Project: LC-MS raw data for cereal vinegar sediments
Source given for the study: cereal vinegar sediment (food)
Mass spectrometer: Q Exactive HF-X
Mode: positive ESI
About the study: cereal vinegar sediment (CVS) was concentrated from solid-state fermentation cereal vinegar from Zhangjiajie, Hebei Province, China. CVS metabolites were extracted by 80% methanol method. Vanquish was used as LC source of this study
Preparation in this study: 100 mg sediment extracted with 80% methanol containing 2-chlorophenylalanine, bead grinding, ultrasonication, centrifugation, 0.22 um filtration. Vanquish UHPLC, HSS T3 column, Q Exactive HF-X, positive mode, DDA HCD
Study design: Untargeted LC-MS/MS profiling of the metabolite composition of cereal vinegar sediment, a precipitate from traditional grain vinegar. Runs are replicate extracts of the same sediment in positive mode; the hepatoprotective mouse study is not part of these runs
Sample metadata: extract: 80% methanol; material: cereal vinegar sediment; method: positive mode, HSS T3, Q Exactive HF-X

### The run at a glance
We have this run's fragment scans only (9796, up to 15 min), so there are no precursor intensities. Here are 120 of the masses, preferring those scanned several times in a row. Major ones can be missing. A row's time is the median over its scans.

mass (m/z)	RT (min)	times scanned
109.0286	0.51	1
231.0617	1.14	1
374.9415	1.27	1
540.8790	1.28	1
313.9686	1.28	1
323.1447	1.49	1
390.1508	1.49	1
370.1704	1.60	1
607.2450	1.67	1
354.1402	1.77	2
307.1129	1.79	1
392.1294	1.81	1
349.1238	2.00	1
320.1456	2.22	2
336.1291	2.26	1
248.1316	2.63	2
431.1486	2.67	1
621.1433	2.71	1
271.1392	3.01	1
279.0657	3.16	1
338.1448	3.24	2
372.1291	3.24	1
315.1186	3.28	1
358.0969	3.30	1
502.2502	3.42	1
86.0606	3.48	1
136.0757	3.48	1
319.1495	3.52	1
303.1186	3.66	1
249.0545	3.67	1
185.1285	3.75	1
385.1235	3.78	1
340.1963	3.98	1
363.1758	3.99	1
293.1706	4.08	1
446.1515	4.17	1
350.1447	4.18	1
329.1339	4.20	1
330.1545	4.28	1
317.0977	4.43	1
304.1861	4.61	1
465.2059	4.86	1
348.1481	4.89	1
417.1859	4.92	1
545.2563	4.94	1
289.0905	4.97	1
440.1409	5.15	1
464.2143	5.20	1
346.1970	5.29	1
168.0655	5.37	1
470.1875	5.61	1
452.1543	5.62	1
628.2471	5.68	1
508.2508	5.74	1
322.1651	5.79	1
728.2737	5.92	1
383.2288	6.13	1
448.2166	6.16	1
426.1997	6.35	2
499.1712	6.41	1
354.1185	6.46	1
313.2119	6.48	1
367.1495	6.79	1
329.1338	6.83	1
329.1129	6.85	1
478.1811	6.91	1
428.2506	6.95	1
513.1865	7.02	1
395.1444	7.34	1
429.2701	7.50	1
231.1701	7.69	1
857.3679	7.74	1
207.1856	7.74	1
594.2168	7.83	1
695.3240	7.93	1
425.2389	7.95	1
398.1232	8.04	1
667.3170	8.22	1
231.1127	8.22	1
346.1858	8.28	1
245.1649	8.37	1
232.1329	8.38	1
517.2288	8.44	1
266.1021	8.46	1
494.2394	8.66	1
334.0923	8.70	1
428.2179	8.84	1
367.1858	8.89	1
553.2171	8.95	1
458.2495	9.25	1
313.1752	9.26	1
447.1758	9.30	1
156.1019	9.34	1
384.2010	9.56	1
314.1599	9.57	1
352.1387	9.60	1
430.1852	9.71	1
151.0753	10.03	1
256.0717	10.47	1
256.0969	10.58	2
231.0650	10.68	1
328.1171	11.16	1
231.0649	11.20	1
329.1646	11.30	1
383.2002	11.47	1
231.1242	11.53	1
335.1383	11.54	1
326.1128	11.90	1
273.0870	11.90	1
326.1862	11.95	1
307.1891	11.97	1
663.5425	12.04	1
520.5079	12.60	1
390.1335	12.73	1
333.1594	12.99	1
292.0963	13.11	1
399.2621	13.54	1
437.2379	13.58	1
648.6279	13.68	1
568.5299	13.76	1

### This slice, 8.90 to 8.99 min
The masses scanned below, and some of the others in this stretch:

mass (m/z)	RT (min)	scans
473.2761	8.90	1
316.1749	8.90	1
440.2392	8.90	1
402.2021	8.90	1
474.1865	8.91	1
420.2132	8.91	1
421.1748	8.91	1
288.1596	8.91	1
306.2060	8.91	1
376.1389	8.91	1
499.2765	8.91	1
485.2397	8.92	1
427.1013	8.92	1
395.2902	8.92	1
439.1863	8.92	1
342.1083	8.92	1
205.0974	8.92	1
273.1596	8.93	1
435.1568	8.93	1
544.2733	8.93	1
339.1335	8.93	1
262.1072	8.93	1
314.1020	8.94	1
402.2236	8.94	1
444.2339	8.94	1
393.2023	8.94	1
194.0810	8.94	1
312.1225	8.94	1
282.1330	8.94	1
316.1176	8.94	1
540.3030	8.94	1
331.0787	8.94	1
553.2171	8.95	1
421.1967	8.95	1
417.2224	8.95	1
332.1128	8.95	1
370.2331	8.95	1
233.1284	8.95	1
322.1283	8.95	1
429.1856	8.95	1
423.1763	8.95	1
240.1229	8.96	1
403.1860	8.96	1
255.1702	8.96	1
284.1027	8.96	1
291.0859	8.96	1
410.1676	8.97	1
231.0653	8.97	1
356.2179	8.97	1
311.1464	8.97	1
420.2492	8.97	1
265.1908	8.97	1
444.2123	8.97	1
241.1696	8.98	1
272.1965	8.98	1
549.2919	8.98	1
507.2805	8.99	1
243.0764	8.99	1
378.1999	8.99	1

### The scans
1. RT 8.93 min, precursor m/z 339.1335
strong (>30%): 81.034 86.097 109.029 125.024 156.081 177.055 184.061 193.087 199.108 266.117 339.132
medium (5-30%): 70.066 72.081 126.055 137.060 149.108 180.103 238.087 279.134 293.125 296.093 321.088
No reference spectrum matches. Tentative formulas, best first: C19H19N2O4+, score 0.88; C11H23N4O6S+, score 0.11. Top candidate: [M+H]+ of C19H18N2O4. Assuming C19H19N2O4+: fragment formulas: 296.093 C17H14NO4+, 238.087 C15H12NO2+, 193.087 C11H13O3+, 184.061 C8H10NO4+, 180.103 C10H14NO2+, 177.055 C10H9O3+, 156.081 C11H10N+, 149.108 C9H13N2+, 137.060 C8H9O2+, 126.055 C6H8NO2+, 125.024 C6H5O3+, 109.029 C6H5O2+, 86.097 C5H12N+, 81.034 C5H5O+, 72.081 C4H10N+, 70.066 C4H8N+.

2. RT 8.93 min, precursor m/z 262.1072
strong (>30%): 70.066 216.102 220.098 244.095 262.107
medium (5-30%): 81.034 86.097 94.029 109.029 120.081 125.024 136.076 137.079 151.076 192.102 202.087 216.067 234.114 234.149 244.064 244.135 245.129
The ion is C14H16NO4+. Estimated probability 0.99.
Assigned peaks: 70.066 C4H8N+; 81.034 C5H5O+; 94.029 C5H4NO+; 109.029 C6H5O2+; 120.081 C8H10N+; 125.024 C6H5O3+; 136.076 C8H10NO+; 151.076 C9H11O2+; 192.102 C11H14NO2+; 202.087 C12H12NO2+; 216.067 C12H10NO3+; 216.102 C13H14NO2+; 220.098 C12H14NO3+; 234.114 C13H16NO3+; 262.107 C14H16NO4+ (precursor)

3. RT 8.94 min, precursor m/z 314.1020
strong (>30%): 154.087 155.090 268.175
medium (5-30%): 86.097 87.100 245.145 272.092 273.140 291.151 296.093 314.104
The ion is C17H16NO5+. This ion alone may not settle the call.

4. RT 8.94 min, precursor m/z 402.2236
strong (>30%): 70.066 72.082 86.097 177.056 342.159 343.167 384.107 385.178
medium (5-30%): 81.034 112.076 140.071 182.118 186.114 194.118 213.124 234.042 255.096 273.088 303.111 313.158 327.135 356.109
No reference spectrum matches. No formula scored well. By mass alone: 140.071 C7H10NO2+, 112.076 C6H10NO+, 86.097 C5H12N+, 81.034 C5H5O+, 72.082 C4H10N+, 70.066 C4H8N+.

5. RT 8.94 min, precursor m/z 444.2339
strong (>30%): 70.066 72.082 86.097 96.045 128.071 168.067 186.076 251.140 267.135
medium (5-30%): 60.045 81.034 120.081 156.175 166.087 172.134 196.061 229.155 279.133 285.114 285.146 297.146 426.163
Best ion formula, uncertain: C20H34N3O8+. This ion alone may not settle the call. Estimated probability 0.63.
Assigned peaks: 60.045 C2H6NO+; 70.066 C4H8N+; 72.082 C4H10N+; 81.034 C5H5O+; 86.097 C5H12N+; 96.045 C5H6NO+; 120.081 C8H10N+; 128.071 C6H10NO2+; 156.175 C10H22N+; 166.087 C9H12NO2+; 168.067 C8H10NO3+; 172.134 C9H18NO2+; 186.076 C8H12NO4+; 196.061 C9H10NO4+; 229.155 C11H21N2O3+; 251.140 C13H19N2O3+; 267.135 C13H19N2O4+; 285.114 C17H17O4+; 285.146 C13H21N2O5+; 297.146 C14H21N2O5+

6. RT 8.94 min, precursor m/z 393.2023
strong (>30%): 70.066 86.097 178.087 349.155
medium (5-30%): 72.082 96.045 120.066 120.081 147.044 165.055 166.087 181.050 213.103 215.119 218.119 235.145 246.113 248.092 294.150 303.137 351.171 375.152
Best ion formula, uncertain: C20H29N2O6+. The call may need more than this one scan. Estimated probability 0.56.
Assigned peaks: 70.066 C4H8N+; 72.082 C4H10N+; 86.097 C5H12N+; 96.045 C5H6NO+; 120.066 C4H10NO3+; 120.081 C8H10N+; 147.044 C9H7O2+; 165.055 C9H9O3+; 166.087 C9H12NO2+; 178.087 C10H12NO2+; 181.050 C9H9O4+; 213.103 C13H13N2O+; 215.119 C13H15N2O+; 218.119 C13H16NO2+; 235.145 C13H19N2O2+; 246.113 C14H16NO3+; 248.092 C13H14NO4+; 294.150 C19H20NO2+

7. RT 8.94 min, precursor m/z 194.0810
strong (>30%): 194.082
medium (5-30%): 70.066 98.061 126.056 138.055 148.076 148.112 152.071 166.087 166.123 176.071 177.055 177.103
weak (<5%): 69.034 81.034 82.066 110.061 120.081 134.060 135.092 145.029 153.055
The ion is C10H12NO3+. Estimated probability 0.98.
Assigned peaks: 69.034 C4H5O+; 70.066 C4H8N+; 81.034 C5H5O+; 82.066 C5H8N+; 98.061 C5H8NO+; 110.061 C6H8NO+; 120.081 C8H10N+; 126.056 C6H8NO2+; 134.060 C8H8NO+; 138.055 C7H8NO2+; 145.029 C9H5O2+; 148.076 C9H10NO+; 152.071 C8H10NO2+; 153.055 C8H9O3+; 166.087 C9H12NO2+; 176.071 C10H10NO2+; 177.055 C10H9O3+; 194.082 C10H12NO3+ (precursor)

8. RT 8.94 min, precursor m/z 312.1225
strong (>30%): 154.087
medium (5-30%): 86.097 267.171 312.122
The ion is best explained as C18H18NO4+.
Assigned peaks: 154.087 C8H12NO2+; 312.122 C18H18NO4+ (precursor)

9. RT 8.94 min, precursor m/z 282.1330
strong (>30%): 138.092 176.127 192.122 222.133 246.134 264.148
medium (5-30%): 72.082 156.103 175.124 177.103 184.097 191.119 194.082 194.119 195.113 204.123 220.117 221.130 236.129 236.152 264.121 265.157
The ion is C14H20NO5+. A better scan would help confirm this.

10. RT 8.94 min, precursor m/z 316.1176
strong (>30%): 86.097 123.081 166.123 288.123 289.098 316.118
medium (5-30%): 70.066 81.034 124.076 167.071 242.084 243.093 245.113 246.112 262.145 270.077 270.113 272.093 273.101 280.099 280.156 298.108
Ion C17H18NO5+, likely [M+H]+ of C17H17NO5; structure open. Estimated probability 0.79.
Assigned peaks: 70.066 C4H8N+; 81.034 C5H5O+; 86.097 C5H12N+; 123.081 C8H11O+; 124.076 C7H10NO+; 167.071 C9H11O3+; 270.077 C15H12NO4+; 270.113 C16H16NO3+; 272.093 C15H14NO4+; 280.099 C17H14NO3+; 288.123 C16H18NO4+; 298.108 C17H16NO4+; 316.118 C17H18NO5+ (precursor)

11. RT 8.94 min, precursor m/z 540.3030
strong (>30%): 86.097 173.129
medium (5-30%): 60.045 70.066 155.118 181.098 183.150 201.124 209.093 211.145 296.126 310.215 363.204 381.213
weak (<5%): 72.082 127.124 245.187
Ion C25H42N5O8+, likely [M+H]+ of C25H41N5O8; structure open. Estimated probability 0.86.
Assigned peaks: 60.045 C2H6NO+; 70.066 C4H8N+; 72.082 C4H10N+; 86.097 C5H12N+; 127.124 C7H15N2+; 155.118 C8H15N2O+; 173.129 C8H17N2O2+; 181.098 C9H13N2O2+; 183.150 C10H19N2O+; 201.124 C9H17N2O3+; 209.093 C10H13N2O3+; 211.145 C11H19N2O2+; 245.187 C12H25N2O3+; 296.126 C13H18N3O5+

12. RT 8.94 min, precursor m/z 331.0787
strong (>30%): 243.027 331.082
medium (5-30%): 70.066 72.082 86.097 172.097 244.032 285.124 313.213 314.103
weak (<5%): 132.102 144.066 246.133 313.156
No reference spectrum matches. No formula scored well. By mass alone: 172.097 C8H14NO3+, 86.097 C5H12N+, 72.082 C4H10N+, 70.066 C4H8N+.

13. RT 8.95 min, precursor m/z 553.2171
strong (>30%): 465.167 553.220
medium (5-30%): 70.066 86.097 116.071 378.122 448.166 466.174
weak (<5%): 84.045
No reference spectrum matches. No formula scored well. By mass alone: 116.071 C5H10NO2+, 86.097 C5H12N+, 70.066 C4H8N+.

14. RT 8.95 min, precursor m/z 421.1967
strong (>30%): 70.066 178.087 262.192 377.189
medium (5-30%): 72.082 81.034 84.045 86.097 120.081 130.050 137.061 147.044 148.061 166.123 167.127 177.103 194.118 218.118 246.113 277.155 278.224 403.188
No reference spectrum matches. No formula scored well. By mass alone: 148.061 C5H10NO4+, 137.061 C8H9O2+, 130.050 C5H8NO3+, 120.081 C8H10N+, 86.097 C5H12N+, 84.045 C4H6NO+, 81.034 C5H5O+, 72.082 C4H10N+, 70.066 C4H8N+.

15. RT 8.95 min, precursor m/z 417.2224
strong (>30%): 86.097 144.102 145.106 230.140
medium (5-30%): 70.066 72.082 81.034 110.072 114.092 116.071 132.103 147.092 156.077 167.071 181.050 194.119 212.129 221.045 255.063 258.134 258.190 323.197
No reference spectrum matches. Tentative formulas, best first: C19H33N2O8+, score 0.27. By mass alone: 156.077 C6H10N3O2+, 147.092 C9H11N2+, 144.102 C7H14NO2+, 132.103 C6H14NO2+, 116.071 C5H10NO2+, 114.092 C6H12NO+, 110.072 C5H8N3+, 86.097 C5H12N+, 81.034 C5H5O+, 72.082 C4H10N+, 70.066 C4H8N+.

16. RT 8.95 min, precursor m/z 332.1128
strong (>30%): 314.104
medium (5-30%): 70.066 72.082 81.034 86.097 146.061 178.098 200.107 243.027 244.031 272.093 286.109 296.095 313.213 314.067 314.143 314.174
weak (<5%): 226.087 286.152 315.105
Ion C17H18NO6+, likely [M+H]+ of C17H17NO6; structure open. Estimated probability 0.83.
Assigned peaks: 70.066 C4H8N+; 72.082 C4H10N+; 81.034 C5H5O+; 86.097 C5H12N+; 146.061 C9H8NO+; 200.107 C13H14NO+; 226.087 C14H12NO2+; 272.093 C15H14NO4+; 286.109 C16H16NO4+; 314.104 C17H16NO5+

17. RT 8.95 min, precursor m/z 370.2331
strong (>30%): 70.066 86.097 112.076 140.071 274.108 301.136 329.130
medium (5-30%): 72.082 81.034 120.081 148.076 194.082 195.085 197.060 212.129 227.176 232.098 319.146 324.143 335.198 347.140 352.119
Best ion formula, uncertain: C18H32N3O5+. Estimated probability 0.55.
Assigned peaks: 70.066 C4H8N+; 72.082 C4H10N+; 81.034 C5H5O+; 86.097 C5H12N+; 112.076 C6H10NO+; 120.081 C8H10N+; 140.071 C7H10NO2+; 148.076 C9H10NO+; 194.082 C10H12NO3+; 197.060 C13H9O2+; 212.129 C11H18NO3+; 227.176 C12H23N2O2+; 335.198 C18H27N2O4+

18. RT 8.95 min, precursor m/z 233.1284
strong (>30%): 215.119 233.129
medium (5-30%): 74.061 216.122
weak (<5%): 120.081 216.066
The ion is C13H17N2O2+. Estimated probability 1.00.
Assigned peaks: 74.061 C3H8NO+; 120.081 C8H10N+; 215.119 C13H15N2O+; 233.129 C13H17N2O2+ (precursor)

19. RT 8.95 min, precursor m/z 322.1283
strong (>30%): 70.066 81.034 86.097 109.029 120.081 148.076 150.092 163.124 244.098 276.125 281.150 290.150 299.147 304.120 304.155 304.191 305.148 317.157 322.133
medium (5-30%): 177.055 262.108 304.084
Best ion formula, uncertain: C16H20NO6+. Estimated probability 0.81.
Assigned peaks: 70.066 C4H8N+; 81.034 C5H5O+; 86.097 C5H12N+; 109.029 C6H5O2+; 120.081 C8H10N+; 148.076 C9H10NO+; 150.092 C9H12NO+; 177.055 C10H9O3+; 244.098 C14H14NO3+; 262.108 C14H16NO4+; 276.125 C15H18NO4+; 304.120 C16H18NO5+; 322.133 C16H20NO6+ (precursor)

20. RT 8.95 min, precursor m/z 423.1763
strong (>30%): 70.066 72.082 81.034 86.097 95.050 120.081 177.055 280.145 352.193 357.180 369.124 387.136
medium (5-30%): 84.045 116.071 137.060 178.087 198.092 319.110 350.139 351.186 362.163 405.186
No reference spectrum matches. No formula scored well. By mass alone: 120.081 C8H10N+, 116.071 C5H10NO2+, 95.050 C6H7O+, 86.097 C5H12N+, 84.045 C4H6NO+, 81.034 C5H5O+, 72.082 C4H10N+, 70.066 C4H8N+.

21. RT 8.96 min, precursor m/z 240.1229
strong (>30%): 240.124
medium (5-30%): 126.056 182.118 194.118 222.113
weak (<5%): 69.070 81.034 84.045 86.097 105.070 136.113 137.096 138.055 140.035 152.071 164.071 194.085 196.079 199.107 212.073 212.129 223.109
The ion is C12H18NO4+. Estimated probability 1.00.
Assigned peaks: 69.070 C5H9+; 81.034 C5H5O+; 84.045 C4H6NO+; 86.097 C5H12N+; 105.070 C8H9+; 126.056 C6H8NO2+; 136.113 C9H14N+; 137.096 C9H13O+; 138.055 C7H8NO2+; 140.035 C6H6NO3+; 152.071 C8H10NO2+; 164.071 C9H10NO2+; 182.118 C10H16NO2+; 194.118 C11H16NO2+; 212.129 C11H18NO3+; 222.113 C12H16NO3+; 240.124 C12H18NO4+ (precursor)

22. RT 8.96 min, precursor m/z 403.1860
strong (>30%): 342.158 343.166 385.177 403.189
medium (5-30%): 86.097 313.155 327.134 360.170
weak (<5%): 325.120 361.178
Ion C21H27N2O6+, likely [M+H]+ of C21H26N2O6; structure open. Estimated probability 0.83.
Assigned peaks: 86.097 C5H12N+; 325.120 C18H17N2O4+; 327.134 C18H19N2O4+; 342.158 C19H22N2O4+•; 343.166 C19H23N2O4+; 361.178 C19H25N2O5+; 385.177 C21H25N2O5+; 403.189 C21H27N2O6+ (precursor)

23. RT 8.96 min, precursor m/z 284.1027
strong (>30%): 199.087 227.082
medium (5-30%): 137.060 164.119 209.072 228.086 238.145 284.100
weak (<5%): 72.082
Ion C15H14N3O3+, likely [M+H]+ of C15H13N3O3; structure open. Estimated probability 0.99.
Assigned peaks: 137.060 C8H9O2+; 199.087 C12H11N2O+; 209.072 C13H9N2O+; 227.082 C13H11N2O2+

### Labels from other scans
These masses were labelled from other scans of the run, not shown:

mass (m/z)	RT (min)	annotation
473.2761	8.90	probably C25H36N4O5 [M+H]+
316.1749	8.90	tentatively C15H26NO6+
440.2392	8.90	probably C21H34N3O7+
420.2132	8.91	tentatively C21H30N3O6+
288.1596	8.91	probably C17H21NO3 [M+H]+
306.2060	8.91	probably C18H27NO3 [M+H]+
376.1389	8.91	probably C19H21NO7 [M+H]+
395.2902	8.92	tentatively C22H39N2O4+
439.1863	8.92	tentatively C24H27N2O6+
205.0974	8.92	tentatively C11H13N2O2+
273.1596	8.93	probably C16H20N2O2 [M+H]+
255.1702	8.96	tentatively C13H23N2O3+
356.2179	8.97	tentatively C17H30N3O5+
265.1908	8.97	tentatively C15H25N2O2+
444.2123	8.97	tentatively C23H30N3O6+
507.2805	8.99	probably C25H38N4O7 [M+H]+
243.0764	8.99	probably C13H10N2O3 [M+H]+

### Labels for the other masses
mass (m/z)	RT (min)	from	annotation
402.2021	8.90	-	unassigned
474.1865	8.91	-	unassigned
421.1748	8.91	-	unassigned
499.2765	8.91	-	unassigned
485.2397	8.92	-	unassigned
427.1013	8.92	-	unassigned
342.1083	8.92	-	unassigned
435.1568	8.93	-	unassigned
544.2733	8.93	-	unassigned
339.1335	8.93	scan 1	unassigned
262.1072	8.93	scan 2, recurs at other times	C14H16NO4+ (perhaps background, or a peak's tail)
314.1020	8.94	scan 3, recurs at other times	probably C17H16NO5+ (perhaps background, or a peak's tail)
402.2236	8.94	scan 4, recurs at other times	unassigned (perhaps background, or a peak's tail)
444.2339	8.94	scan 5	tentatively C20H34N3O8+
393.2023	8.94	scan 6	tentatively C20H29N2O6+
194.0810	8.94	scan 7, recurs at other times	C10H12NO3+ (perhaps background, or a peak's tail)
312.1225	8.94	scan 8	C18H18NO4+
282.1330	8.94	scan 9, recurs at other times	probably C14H20NO5+ (perhaps background, or a peak's tail)
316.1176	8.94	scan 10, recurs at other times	probably C17H17NO5 [M+H]+ (perhaps background, or a peak's tail)
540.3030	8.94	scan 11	probably C25H41N5O8 [M+H]+
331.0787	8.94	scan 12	unassigned
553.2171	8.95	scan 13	unassigned
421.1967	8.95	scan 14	unassigned
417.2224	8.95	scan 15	unassigned
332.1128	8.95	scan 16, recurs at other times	probably C17H17NO6 [M+H]+ (perhaps background, or a peak's tail)
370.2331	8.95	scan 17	tentatively C18H32N3O5+
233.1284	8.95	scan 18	C13H17N2O2+
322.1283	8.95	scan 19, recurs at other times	tentatively C16H20NO6+ (perhaps background, or a peak's tail)
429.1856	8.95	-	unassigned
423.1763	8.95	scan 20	unassigned
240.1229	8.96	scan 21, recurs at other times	C12H18NO4+ (perhaps background, or a peak's tail)
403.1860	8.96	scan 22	probably C21H26N2O6 [M+H]+
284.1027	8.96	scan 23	probably C15H13N3O3 [M+H]+
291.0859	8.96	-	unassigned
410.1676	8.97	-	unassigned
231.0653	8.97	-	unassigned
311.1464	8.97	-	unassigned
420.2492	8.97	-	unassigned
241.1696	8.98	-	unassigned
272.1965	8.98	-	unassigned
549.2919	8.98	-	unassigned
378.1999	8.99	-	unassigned